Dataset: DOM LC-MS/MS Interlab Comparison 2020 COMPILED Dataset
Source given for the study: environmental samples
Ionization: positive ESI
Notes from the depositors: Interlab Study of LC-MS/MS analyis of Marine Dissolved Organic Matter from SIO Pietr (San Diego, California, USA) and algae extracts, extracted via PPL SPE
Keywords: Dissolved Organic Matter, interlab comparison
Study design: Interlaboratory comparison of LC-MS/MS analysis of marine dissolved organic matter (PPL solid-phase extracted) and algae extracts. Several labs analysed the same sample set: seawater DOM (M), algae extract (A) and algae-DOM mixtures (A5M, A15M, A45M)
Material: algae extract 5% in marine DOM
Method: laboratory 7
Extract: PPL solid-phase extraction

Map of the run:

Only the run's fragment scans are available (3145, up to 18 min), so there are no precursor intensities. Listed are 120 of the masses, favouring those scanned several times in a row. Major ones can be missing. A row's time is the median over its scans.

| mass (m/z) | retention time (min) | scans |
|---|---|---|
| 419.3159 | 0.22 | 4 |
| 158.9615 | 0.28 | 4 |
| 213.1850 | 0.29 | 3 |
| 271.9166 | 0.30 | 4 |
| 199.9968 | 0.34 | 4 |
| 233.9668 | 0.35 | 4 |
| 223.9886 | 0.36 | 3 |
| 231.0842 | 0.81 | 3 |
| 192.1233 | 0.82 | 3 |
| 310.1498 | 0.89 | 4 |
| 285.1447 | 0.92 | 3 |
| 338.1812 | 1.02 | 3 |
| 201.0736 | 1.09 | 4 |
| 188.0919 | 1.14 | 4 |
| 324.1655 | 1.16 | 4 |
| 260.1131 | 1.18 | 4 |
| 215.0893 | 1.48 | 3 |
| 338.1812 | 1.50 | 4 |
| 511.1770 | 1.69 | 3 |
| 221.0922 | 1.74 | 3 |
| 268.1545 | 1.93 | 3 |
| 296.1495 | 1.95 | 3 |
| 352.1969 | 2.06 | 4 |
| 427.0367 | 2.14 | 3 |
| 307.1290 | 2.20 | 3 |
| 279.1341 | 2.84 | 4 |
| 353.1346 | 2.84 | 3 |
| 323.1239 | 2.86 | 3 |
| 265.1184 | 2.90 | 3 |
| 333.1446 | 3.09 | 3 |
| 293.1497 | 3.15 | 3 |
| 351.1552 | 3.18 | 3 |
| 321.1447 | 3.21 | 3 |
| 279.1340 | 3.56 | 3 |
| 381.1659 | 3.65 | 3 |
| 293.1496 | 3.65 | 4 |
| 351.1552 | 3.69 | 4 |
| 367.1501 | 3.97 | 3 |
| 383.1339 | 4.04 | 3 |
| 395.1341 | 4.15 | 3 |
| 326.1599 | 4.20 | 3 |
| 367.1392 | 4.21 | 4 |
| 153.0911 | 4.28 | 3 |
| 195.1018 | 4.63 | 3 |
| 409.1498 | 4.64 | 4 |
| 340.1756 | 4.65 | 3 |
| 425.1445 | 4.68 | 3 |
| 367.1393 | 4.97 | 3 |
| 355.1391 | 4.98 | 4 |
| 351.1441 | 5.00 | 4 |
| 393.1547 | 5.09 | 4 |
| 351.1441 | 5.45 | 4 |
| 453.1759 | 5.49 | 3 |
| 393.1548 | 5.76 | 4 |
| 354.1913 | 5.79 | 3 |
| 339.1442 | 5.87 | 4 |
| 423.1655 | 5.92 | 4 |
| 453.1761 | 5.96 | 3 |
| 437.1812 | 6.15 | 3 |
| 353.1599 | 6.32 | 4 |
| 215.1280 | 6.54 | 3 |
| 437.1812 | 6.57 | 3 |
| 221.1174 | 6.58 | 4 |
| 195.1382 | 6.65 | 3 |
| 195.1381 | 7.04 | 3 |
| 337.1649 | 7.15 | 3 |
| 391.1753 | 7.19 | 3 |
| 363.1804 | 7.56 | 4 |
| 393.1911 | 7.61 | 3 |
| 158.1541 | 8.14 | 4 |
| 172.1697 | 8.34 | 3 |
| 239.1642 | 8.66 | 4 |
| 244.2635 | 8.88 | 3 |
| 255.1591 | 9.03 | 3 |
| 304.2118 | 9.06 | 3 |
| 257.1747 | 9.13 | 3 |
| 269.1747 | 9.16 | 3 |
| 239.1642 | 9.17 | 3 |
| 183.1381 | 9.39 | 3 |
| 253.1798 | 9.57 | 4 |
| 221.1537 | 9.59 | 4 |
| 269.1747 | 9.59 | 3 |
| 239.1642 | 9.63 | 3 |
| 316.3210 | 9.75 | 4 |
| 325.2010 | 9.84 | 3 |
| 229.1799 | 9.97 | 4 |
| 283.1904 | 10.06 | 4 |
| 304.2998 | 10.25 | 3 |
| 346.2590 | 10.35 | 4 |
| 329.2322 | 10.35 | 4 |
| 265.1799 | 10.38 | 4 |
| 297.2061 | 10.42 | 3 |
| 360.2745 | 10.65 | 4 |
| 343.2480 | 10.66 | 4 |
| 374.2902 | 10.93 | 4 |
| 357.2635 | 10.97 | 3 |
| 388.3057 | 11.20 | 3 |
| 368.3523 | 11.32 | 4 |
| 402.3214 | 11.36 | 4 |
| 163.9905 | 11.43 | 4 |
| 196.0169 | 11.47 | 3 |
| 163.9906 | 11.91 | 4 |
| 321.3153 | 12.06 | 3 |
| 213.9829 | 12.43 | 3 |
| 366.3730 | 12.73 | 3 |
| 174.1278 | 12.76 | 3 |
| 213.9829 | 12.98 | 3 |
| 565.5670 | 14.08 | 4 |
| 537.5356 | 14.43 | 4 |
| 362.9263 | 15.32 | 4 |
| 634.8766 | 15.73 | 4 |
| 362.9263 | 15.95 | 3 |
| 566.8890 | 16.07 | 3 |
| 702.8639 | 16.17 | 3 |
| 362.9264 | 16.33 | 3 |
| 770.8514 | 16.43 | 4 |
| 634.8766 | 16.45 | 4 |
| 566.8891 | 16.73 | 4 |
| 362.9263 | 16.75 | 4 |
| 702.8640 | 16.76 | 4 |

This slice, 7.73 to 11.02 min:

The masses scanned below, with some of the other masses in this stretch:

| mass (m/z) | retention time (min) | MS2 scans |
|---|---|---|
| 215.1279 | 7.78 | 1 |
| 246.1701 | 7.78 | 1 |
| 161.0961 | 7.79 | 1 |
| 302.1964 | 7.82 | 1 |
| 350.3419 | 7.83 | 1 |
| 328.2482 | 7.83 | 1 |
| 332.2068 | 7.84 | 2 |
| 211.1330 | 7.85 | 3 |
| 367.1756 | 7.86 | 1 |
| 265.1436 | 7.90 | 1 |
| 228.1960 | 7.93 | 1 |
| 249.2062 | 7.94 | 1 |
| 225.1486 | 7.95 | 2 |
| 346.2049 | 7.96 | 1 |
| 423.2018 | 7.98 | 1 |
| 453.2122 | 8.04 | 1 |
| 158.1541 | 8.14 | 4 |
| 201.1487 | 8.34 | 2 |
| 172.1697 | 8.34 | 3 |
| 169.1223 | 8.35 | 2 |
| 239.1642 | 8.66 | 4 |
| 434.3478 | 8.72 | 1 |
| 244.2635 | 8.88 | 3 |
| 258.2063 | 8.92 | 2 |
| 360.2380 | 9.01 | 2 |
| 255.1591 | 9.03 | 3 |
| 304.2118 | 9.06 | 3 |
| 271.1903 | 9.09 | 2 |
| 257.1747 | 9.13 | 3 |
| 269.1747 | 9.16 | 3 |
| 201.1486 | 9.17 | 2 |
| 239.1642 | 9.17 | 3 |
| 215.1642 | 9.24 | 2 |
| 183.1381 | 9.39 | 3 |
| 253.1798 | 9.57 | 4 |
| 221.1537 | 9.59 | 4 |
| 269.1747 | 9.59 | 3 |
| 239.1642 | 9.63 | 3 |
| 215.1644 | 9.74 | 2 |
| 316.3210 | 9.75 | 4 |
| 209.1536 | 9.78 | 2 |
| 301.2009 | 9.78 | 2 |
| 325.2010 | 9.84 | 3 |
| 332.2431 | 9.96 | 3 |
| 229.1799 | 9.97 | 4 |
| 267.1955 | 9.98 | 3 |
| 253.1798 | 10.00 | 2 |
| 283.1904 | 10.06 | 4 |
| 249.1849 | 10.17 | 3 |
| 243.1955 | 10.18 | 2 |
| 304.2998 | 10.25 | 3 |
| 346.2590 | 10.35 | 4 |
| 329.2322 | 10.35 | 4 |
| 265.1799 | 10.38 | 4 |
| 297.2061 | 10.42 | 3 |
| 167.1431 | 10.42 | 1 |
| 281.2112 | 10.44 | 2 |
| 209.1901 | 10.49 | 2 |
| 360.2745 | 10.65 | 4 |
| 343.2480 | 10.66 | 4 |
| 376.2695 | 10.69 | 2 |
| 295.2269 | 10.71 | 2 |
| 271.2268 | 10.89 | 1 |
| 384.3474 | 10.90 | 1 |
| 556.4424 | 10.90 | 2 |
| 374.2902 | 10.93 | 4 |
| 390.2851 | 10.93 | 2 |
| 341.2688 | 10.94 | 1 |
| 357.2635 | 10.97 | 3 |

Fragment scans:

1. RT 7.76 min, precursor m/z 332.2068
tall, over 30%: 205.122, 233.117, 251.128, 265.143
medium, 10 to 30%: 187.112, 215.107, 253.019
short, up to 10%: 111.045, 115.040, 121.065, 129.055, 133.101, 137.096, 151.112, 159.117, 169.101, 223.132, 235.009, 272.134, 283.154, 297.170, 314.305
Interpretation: C16H30NO6+; most likely C16H26O6 as [M+NH4]+. No structure assigned.
Peak formulas, by exact mass:
115.040: C5H7O3+
133.101: C10H13+
137.096: C9H13O+
151.112: C10H15O+
159.117: C12H15+
169.101: C13H13+
187.112: C13H15O+
205.122: C13H17O2+
215.107: C14H15O2+
233.117: C14H17O3+
251.128: C14H19O4+
265.143: C15H21O4+
283.154: C15H23O5+

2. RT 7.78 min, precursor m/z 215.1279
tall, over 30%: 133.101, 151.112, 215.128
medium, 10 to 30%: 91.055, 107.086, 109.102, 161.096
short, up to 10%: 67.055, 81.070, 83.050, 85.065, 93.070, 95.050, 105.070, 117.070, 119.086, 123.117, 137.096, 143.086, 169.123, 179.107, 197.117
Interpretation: Composition C11H19O4+; not identified further.
Peak formulas, by exact mass:
67.055: C5H7+
81.070: C6H9+
91.055: C7H7+
93.070: C7H9+
105.070: C8H9+
107.086: C8H11+
109.102: C8H13+
119.086: C9H11+
123.117: C9H15+
133.101: C10H13+
143.086: C11H11+
151.112: C10H15O+
161.096: C11H13O+
179.107: C11H15O2+
197.117: C11H17O3+
215.128: precursor

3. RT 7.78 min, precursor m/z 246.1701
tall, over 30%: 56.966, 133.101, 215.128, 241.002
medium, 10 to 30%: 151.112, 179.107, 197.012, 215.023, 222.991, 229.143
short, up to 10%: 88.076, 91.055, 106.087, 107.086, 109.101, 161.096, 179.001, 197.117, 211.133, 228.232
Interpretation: C12H24NO4+; most likely C12H20O4 as [M+NH4]+. No structure assigned.
Peak formulas, by exact mass:
91.055: C7H7+
109.101: C8H13+
133.101: C10H13+
151.112: C10H15O+
161.096: C11H13O+
179.107: C11H15O2+
197.117: C11H17O3+
211.133: C12H19O3+
215.128: C11H19O4+
229.143: C12H21O4+
Candidates for C12H20O4 [M+NH4]+, with the chance of each:
COC(=O)CCCCCCC1CCC(=O)O1 (in silico) (0.09)
3-(cyclohexylmethyl)-4-methoxy-4-oxobutanoic acid, COC(=O)C(CC(=O)O)CC1CCCCC1 (0.06)
other (0.85)

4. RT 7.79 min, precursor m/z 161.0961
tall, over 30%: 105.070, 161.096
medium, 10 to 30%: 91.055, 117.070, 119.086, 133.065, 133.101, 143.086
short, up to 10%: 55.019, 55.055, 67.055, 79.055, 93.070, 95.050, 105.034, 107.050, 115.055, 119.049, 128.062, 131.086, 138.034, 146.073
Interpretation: Composition C11H13O+; not identified further.
Peak formulas, by exact mass:
55.019: C3H3O+
67.055: C5H7+
79.055: C6H7+
91.055: C7H7+
93.070: C7H9+
95.050: C6H7O+
105.034: C7H5O+
105.070: C8H9+
107.050: C7H7O+
115.055: C9H7+
117.070: C9H9+
119.086: C9H11+
128.062: C10H8+•
131.086: C10H11+
133.065: C9H9O+
133.101: C10H13+
143.086: C11H11+
161.096: precursor

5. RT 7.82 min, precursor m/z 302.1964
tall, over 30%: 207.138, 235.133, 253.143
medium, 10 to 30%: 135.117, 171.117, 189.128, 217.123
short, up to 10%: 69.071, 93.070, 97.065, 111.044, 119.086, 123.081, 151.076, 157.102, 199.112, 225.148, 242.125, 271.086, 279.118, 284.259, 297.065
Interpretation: C15H28NO5+; most likely C15H24O5 as [M+NH4]+. No structure assigned.
Peak formulas, by exact mass:
69.071: C5H9+
93.070: C7H9+
97.065: C6H9O+
111.044: C6H7O2+
119.086: C9H11+
123.081: C8H11O+
135.117: C10H15+
151.076: C9H11O2+
157.102: C12H13+
171.117: C13H15+
189.128: C13H17O+
199.112: C14H15O+
207.138: C13H19O2+
217.123: C14H17O2+
235.133: C14H19O3+
253.143: C14H21O4+

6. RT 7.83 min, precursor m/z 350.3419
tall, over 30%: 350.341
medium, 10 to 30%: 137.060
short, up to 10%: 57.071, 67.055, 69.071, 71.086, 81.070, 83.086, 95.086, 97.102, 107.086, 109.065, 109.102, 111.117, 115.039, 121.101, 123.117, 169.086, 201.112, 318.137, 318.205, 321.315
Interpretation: Ion formula probably C23H44NO+.
Peak formulas, by exact mass:
57.071: C4H9+
67.055: C5H7+
69.071: C5H9+
71.086: C5H11+
81.070: C6H9+
83.086: C6H11+
95.086: C7H11+
97.102: C7H13+
107.086: C8H11+
109.065: C7H9O+
109.102: C8H13+
111.117: C8H15+
121.101: C9H13+
123.117: C9H15+
321.315: C22H41O+
350.341: precursor

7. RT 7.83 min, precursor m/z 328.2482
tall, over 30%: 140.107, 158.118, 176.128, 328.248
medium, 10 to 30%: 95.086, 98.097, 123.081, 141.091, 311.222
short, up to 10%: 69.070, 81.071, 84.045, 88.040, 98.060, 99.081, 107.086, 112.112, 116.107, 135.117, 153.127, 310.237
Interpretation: C18H33NO4, [M+H]+: C1(C)CCCCCCCC(=O)NC(CC(C)C)C(O)CC(=O)O1 or an isomer (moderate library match).
Peak formulas, by exact mass:
107.086: C8H11+
112.112: C7H14N+
116.107: C6H14NO+
123.081: C8H11O+
135.117: C10H15+
140.107: C8H14NO+
158.118: C8H16NO2+
176.128: C8H18NO3+
328.248: precursor

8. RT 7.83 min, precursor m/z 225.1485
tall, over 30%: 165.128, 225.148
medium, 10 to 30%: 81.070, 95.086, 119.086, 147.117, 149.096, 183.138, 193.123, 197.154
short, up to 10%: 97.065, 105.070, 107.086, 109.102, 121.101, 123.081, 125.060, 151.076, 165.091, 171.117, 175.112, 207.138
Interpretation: Composition C13H21O3+; not identified further.
Peak formulas, by exact mass:
81.070: C6H9+
95.086: C7H11+
97.065: C6H9O+
105.070: C8H9+
107.086: C8H11+
109.102: C8H13+
119.086: C9H11+
121.101: C9H13+
123.081: C8H11O+
125.060: C7H9O2+
147.117: C11H15+
149.096: C10H13O+
151.076: C9H11O2+
165.091: C10H13O2+
165.128: C11H17O+
171.117: C13H15+
175.112: C12H15O+
183.138: C11H19O2+
193.123: C12H17O2+
197.154: C12H21O2+
207.138: C13H19O2+
225.148: precursor
Candidates for C13H20O3 [M+H]+, with the chance of each:
Methyl jasmonate, CCC=CCC1C(=O)CCC1CC(=O)OC (0.19)
other (0.81)

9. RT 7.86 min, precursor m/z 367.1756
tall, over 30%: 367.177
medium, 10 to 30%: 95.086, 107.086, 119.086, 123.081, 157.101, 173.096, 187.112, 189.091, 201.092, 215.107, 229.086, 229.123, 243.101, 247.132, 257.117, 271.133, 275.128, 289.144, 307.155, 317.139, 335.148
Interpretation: C19H27O7+; most likely C19H26O7 as [M+H]+. No structure assigned.
Peak formulas, by exact mass:
95.086: C7H11+
107.086: C8H11+
119.086: C9H11+
123.081: C8H11O+
157.101: C12H13+
173.096: C12H13O+
187.112: C13H15O+
189.091: C12H13O2+
201.092: C13H13O2+
215.107: C14H15O2+
229.123: C15H17O2+
271.133: C17H19O3+
275.128: C16H19O4+
289.144: C17H21O4+
307.155: C17H23O5+
317.139: C18H21O5+
367.177: precursor

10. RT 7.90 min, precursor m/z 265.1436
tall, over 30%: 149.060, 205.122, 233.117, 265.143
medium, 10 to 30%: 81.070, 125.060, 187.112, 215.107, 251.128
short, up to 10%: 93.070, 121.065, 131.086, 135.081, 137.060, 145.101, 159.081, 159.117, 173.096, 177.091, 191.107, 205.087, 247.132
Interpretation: Composition C15H21O4+; not identified further.
Peak formulas, by exact mass:
81.070: C6H9+
93.070: C7H9+
121.065: C8H9O+
125.060: C7H9O2+
131.086: C10H11+
135.081: C9H11O+
137.060: C8H9O2+
145.101: C11H13+
149.060: C9H9O2+
159.081: C11H11O+
159.117: C12H15+
173.096: C12H13O+
177.091: C11H13O2+
187.112: C13H15O+
191.107: C12H15O2+
205.087: C12H13O3+
205.122: C13H17O2+
215.107: C14H15O2+
233.117: C14H17O3+
251.128: C14H19O4+
265.143: precursor

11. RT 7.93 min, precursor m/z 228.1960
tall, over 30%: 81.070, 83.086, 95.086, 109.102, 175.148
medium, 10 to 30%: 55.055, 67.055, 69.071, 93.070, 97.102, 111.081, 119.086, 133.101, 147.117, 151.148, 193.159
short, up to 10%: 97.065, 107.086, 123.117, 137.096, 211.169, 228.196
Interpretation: Composition C13H26NO2+; not identified further.
Peak formulas, by exact mass:
55.055: C4H7+
67.055: C5H7+
69.071: C5H9+
81.070: C6H9+
83.086: C6H11+
93.070: C7H9+
95.086: C7H11+
97.065: C6H9O+
97.102: C7H13+
107.086: C8H11+
109.102: C8H13+
111.081: C7H11O+
119.086: C9H11+
123.117: C9H15+
133.101: C10H13+
147.117: C11H15+
151.148: C11H19+
175.148: C13H19+
193.159: C13H21O+
211.169: C13H23O2+
228.196: precursor

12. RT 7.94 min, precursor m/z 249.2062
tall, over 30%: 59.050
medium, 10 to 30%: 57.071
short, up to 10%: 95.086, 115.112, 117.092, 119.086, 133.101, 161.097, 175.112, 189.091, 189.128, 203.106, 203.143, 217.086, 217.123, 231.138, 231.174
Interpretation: C13H29O4+; most likely C13H28O4 as [M+H]+. No structure assigned. Likely class: Organooxygen compounds.
Peak formulas, by exact mass:
57.071: C4H9+
59.050: C3H7O+
115.112: C7H15O+

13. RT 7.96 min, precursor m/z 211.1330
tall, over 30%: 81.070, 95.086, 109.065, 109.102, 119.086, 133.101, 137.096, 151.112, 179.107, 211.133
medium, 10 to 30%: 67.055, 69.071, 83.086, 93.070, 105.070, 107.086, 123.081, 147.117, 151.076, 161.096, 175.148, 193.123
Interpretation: Composition C12H19O3+; not identified further.
Peak formulas, by exact mass:
67.055: C5H7+
69.071: C5H9+
81.070: C6H9+
83.086: C6H11+
93.070: C7H9+
95.086: C7H11+
105.070: C8H9+
107.086: C8H11+
109.065: C7H9O+
109.102: C8H13+
119.086: C9H11+
123.081: C8H11O+
133.101: C10H13+
137.096: C9H13O+
147.117: C11H15+
151.076: C9H11O2+
151.112: C10H15O+
161.096: C11H13O+
179.107: C11H15O2+
193.123: C12H17O2+
211.133: precursor

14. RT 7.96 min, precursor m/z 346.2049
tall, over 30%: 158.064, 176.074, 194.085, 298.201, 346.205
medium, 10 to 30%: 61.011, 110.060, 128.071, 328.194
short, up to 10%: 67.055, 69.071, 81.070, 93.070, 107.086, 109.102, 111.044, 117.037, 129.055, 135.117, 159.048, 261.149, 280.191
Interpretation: Ion formula probably C17H32NO4S+.
Peak formulas, by exact mass:
61.011: C2H5S+
69.071: C5H9+
93.070: C7H9+
107.086: C8H11+
110.060: C6H8NO+
128.071: C6H10NO2+
135.117: C10H15+
158.064: C7H12NOS+
159.048: C7H11O2S+
176.074: C7H14NO2S+
194.085: C7H16NO3S+
298.201: C16H28NO4+
328.194: C17H30NO3S+
346.205: precursor

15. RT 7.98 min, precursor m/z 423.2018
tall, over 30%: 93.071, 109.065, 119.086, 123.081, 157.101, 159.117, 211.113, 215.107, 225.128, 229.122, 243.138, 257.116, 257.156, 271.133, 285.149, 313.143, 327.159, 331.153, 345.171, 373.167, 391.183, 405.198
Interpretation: C22H31O8+; most likely C22H30O8 as [M+H]+. No structure assigned.
Peak formulas, by exact mass:
93.071: C7H9+
109.065: C7H9O+
119.086: C9H11+
123.081: C8H11O+
157.101: C12H13+
159.117: C12H15+
211.113: C15H15O+
215.107: C14H15O2+
225.128: C16H17O+
243.138: C16H19O2+
271.133: C17H19O3+
285.149: C18H21O3+
345.171: C20H25O5+
373.167: C21H25O6+

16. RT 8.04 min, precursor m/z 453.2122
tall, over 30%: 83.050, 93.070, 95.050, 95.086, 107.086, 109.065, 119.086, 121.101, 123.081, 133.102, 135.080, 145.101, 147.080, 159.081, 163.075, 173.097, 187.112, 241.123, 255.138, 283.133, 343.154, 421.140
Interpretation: Composition C23H33O9+; not identified further.
Peak formulas, by exact mass:
83.050: C5H7O+
93.070: C7H9+
95.050: C6H7O+
95.086: C7H11+
107.086: C8H11+
109.065: C7H9O+
119.086: C9H11+
121.101: C9H13+
123.081: C8H11O+
133.102: C10H13+
135.080: C9H11O+
145.101: C11H13+
147.080: C10H11O+
159.081: C11H11O+
163.075: C10H11O2+
173.097: C12H13O+
187.112: C13H15O+
241.123: C16H17O2+

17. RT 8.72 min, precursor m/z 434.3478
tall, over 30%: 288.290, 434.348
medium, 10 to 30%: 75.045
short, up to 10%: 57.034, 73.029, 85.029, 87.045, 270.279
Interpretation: Composition C23H48NO6+; not identified further.

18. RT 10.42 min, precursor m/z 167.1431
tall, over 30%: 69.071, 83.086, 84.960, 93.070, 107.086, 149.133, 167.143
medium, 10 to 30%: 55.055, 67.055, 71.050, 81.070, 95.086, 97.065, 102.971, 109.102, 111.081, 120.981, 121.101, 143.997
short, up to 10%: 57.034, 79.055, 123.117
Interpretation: Composition C11H19O+; not identified further.
Peak formulas, by exact mass:
55.055: C4H7+
57.034: C3H5O+
67.055: C5H7+
69.071: C5H9+
71.050: C4H7O+
79.055: C6H7+
81.070: C6H9+
83.086: C6H11+
93.070: C7H9+
95.086: C7H11+
97.065: C6H9O+
107.086: C8H11+
109.102: C8H13+
111.081: C7H11O+
121.101: C9H13+
123.117: C9H15+
149.133: C11H17+
167.143: precursor

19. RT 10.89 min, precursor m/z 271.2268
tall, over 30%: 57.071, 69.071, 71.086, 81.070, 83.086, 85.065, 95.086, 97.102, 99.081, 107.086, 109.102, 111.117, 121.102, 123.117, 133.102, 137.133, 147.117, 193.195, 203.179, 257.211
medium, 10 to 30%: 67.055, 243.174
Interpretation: C16H31O3+; most likely C16H30O3 as [M+H]+. No structure assigned. Likely class: Fatty Acyls.
Peak formulas, by exact mass:
57.071: C4H9+
67.055: C5H7+
69.071: C5H9+
71.086: C5H11+
81.070: C6H9+
83.086: C6H11+
85.065: C5H9O+
95.086: C7H11+
97.102: C7H13+
99.081: C6H11O+
107.086: C8H11+
109.102: C8H13+
111.117: C8H15+
121.102: C9H13+
123.117: C9H15+
133.102: C10H13+
137.133: C10H17+
147.117: C11H15+
193.195: C14H25+
203.179: C15H23+
257.211: C15H29O3+

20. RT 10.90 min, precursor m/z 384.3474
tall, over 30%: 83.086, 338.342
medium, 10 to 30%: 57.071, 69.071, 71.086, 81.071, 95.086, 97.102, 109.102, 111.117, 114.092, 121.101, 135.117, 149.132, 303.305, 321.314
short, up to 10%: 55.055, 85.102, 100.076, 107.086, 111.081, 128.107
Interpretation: C23H46NO3+; most likely C23H45NO3 as [M+H]+. No structure assigned.
Peak formulas, by exact mass:
55.055: C4H7+
57.071: C4H9+
69.071: C5H9+
71.086: C5H11+
81.071: C6H9+
83.086: C6H11+
85.102: C6H13+
95.086: C7H11+
97.102: C7H13+
100.076: C5H10NO+
107.086: C8H11+
109.102: C8H13+
111.081: C7H11O+
111.117: C8H15+
114.092: C6H12NO+
121.101: C9H13+
128.107: C7H14NO+
135.117: C10H15+
149.132: C11H17+
303.305: C22H39+
338.342: C22H44NO+
Candidates for C23H45NO3 [M+H]+, with the chance of each:
23-amino-23-oxotricosanoic acid, NC(=O)CCCCCCCCCCCCCCCCCCCCCC(=O)O (0.14)
other (0.86)

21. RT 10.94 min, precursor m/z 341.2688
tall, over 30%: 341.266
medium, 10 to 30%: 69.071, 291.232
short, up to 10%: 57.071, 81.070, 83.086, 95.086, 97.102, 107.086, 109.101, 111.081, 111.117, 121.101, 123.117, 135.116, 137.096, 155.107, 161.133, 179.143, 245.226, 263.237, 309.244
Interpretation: Precursor loses CH4O to 309.244. Low-mass fragments fit 155.107 C9H15O2+, 137.096 C9H13O+, 123.117 C9H15+, 121.101 C9H13+, 111.117 C8H15+, 111.081 C7H11O+, 109.101 C8H13+, 107.086 C8H11+, 97.102 C7H13+, 95.086 C7H11+, 83.086 C6H11+, 81.070 C6H9+, 69.071 C5H9+.

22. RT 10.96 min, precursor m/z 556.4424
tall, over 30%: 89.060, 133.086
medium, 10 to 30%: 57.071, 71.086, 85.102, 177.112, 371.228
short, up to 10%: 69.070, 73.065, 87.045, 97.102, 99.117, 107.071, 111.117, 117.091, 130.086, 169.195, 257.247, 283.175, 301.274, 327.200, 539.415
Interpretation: Composition C28H62NO9+; not identified further.
Peak formulas, by exact mass:
57.071: C4H9+
71.086: C5H11+
73.065: C4H9O+
85.102: C6H13+
87.045: C4H7O2+
89.060: C4H9O2+
107.071: C4H11O3+
117.091: C6H13O2+
133.086: C6H13O3+
177.112: C8H17O4+

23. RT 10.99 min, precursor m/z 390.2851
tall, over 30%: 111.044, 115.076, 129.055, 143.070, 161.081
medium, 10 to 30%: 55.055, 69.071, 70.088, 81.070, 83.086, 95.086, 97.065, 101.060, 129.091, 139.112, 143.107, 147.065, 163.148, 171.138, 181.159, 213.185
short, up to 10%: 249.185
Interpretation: C20H40NO6+; most likely C20H36O6 as [M+NH4]+. No structure assigned.
Peak formulas, by exact mass:
55.055: C4H7+
69.071: C5H9+
81.070: C6H9+
83.086: C6H11+
95.086: C7H11+
97.065: C6H9O+
101.060: C5H9O2+
111.044: C6H7O2+
115.076: C6H11O2+
129.055: C6H9O3+
129.091: C7H13O2+
139.112: C9H15O+
143.070: C7H11O3+
143.107: C8H15O2+
147.065: C6H11O4+
161.081: C7H13O4+
163.148: C12H19+
171.138: C10H19O2+
181.159: C12H21O+
213.185: C13H25O2+

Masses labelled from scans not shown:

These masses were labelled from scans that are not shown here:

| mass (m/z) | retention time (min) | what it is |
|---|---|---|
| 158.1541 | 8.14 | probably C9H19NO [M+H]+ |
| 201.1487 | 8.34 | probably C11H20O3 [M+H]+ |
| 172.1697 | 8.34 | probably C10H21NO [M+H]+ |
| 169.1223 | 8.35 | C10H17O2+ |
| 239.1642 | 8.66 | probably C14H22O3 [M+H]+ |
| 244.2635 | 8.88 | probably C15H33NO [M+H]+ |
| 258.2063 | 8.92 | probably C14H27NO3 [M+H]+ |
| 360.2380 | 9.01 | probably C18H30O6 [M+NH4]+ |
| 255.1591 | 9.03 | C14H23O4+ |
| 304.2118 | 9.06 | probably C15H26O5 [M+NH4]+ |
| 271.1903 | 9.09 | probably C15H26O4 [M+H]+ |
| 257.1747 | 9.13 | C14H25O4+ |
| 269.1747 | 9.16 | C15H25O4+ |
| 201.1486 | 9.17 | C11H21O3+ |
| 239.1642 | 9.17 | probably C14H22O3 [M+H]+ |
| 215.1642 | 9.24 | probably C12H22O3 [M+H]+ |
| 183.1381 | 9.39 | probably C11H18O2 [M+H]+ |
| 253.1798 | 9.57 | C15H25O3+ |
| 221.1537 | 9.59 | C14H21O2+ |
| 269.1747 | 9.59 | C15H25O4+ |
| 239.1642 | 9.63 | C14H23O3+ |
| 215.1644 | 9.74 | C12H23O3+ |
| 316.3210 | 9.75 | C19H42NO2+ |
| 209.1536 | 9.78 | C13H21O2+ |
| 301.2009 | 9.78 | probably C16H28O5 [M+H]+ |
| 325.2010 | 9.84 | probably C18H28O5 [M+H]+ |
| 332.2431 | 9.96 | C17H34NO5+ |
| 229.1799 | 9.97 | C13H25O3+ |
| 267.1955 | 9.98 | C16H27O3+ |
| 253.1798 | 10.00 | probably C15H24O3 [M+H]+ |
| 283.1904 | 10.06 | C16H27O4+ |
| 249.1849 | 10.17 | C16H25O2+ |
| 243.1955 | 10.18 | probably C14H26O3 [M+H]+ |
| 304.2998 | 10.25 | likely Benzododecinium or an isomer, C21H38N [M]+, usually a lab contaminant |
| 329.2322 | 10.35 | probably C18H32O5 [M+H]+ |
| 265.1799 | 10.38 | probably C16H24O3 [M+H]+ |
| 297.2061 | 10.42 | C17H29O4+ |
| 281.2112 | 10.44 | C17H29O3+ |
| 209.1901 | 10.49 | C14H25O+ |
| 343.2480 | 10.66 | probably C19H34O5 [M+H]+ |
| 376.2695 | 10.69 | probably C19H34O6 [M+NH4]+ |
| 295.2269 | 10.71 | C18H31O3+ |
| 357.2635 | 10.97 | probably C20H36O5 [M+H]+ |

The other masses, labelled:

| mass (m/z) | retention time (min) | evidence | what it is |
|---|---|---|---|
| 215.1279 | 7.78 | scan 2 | C11H19O4+ |
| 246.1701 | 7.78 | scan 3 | probably C12H20O4 [M+NH4]+ |
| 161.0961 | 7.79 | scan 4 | C11H13O+ |
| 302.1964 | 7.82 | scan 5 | probably C15H24O5 [M+NH4]+ |
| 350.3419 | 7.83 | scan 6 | tentatively C23H44NO+ |
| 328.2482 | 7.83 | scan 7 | tentatively CC(C)CC1NC(=O)CCCCCCCC(C)OC(=O)CC1O or an isomer, C18H33NO4 [M+H]+ |
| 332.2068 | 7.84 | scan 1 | probably C16H26O6 [M+NH4]+ |
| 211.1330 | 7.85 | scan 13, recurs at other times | C12H19O3+ (perhaps background, or a peak's tail) |
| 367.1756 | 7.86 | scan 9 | probably C19H26O7 [M+H]+ |
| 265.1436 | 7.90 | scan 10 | C15H21O4+ |
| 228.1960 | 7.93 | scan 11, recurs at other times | C13H26NO2+ (perhaps background, or a peak's tail) |
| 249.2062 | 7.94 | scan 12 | probably C13H28O4 [M+H]+ |
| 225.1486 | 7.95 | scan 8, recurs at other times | C13H21O3+ (perhaps background, or a peak's tail) |
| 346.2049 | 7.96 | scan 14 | tentatively C17H32NO4S+ |
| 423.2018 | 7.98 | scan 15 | probably C22H30O8 [M+H]+ |
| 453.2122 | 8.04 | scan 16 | C23H33O9+ |
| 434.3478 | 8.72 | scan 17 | probably C23H48NO6+ |
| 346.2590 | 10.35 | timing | probably [M+NH4]+ of the molecule that gives 329.2322 (C18H32O5) |
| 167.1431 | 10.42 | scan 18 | C11H19O+ |
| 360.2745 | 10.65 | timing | probably [M+NH4]+ of the molecule that gives 343.2480 (C19H34O5) |
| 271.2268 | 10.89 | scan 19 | probably C16H30O3 [M+H]+ |
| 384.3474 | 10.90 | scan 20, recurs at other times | probably C23H45NO3 [M+H]+ (perhaps background, or a peak's tail) |
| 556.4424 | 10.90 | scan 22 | C28H62NO9+, in a PEG-type series, so probably a contaminant |
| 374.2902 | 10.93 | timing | probably [M+NH4]+ of the molecule that gives 357.2635 (C20H36O5) |
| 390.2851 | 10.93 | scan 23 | probably C20H36O6 [M+NH4]+ |
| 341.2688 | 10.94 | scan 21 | unlabelled |

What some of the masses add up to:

- At 10.35 min, 2 masses probably come from one molecule, C18H32O5: 329.2322 [M+H]+ and 346.2590 [M+NH4]+.
- At 10.66 min, 2 masses probably come from one molecule, C19H34O5: 343.2480 [M+H]+ and 360.2745 [M+NH4]+.
- At 10.97 min, 2 masses probably come from one molecule, C20H36O5: 357.2635 [M+H]+ and 374.2902 [M+NH4]+.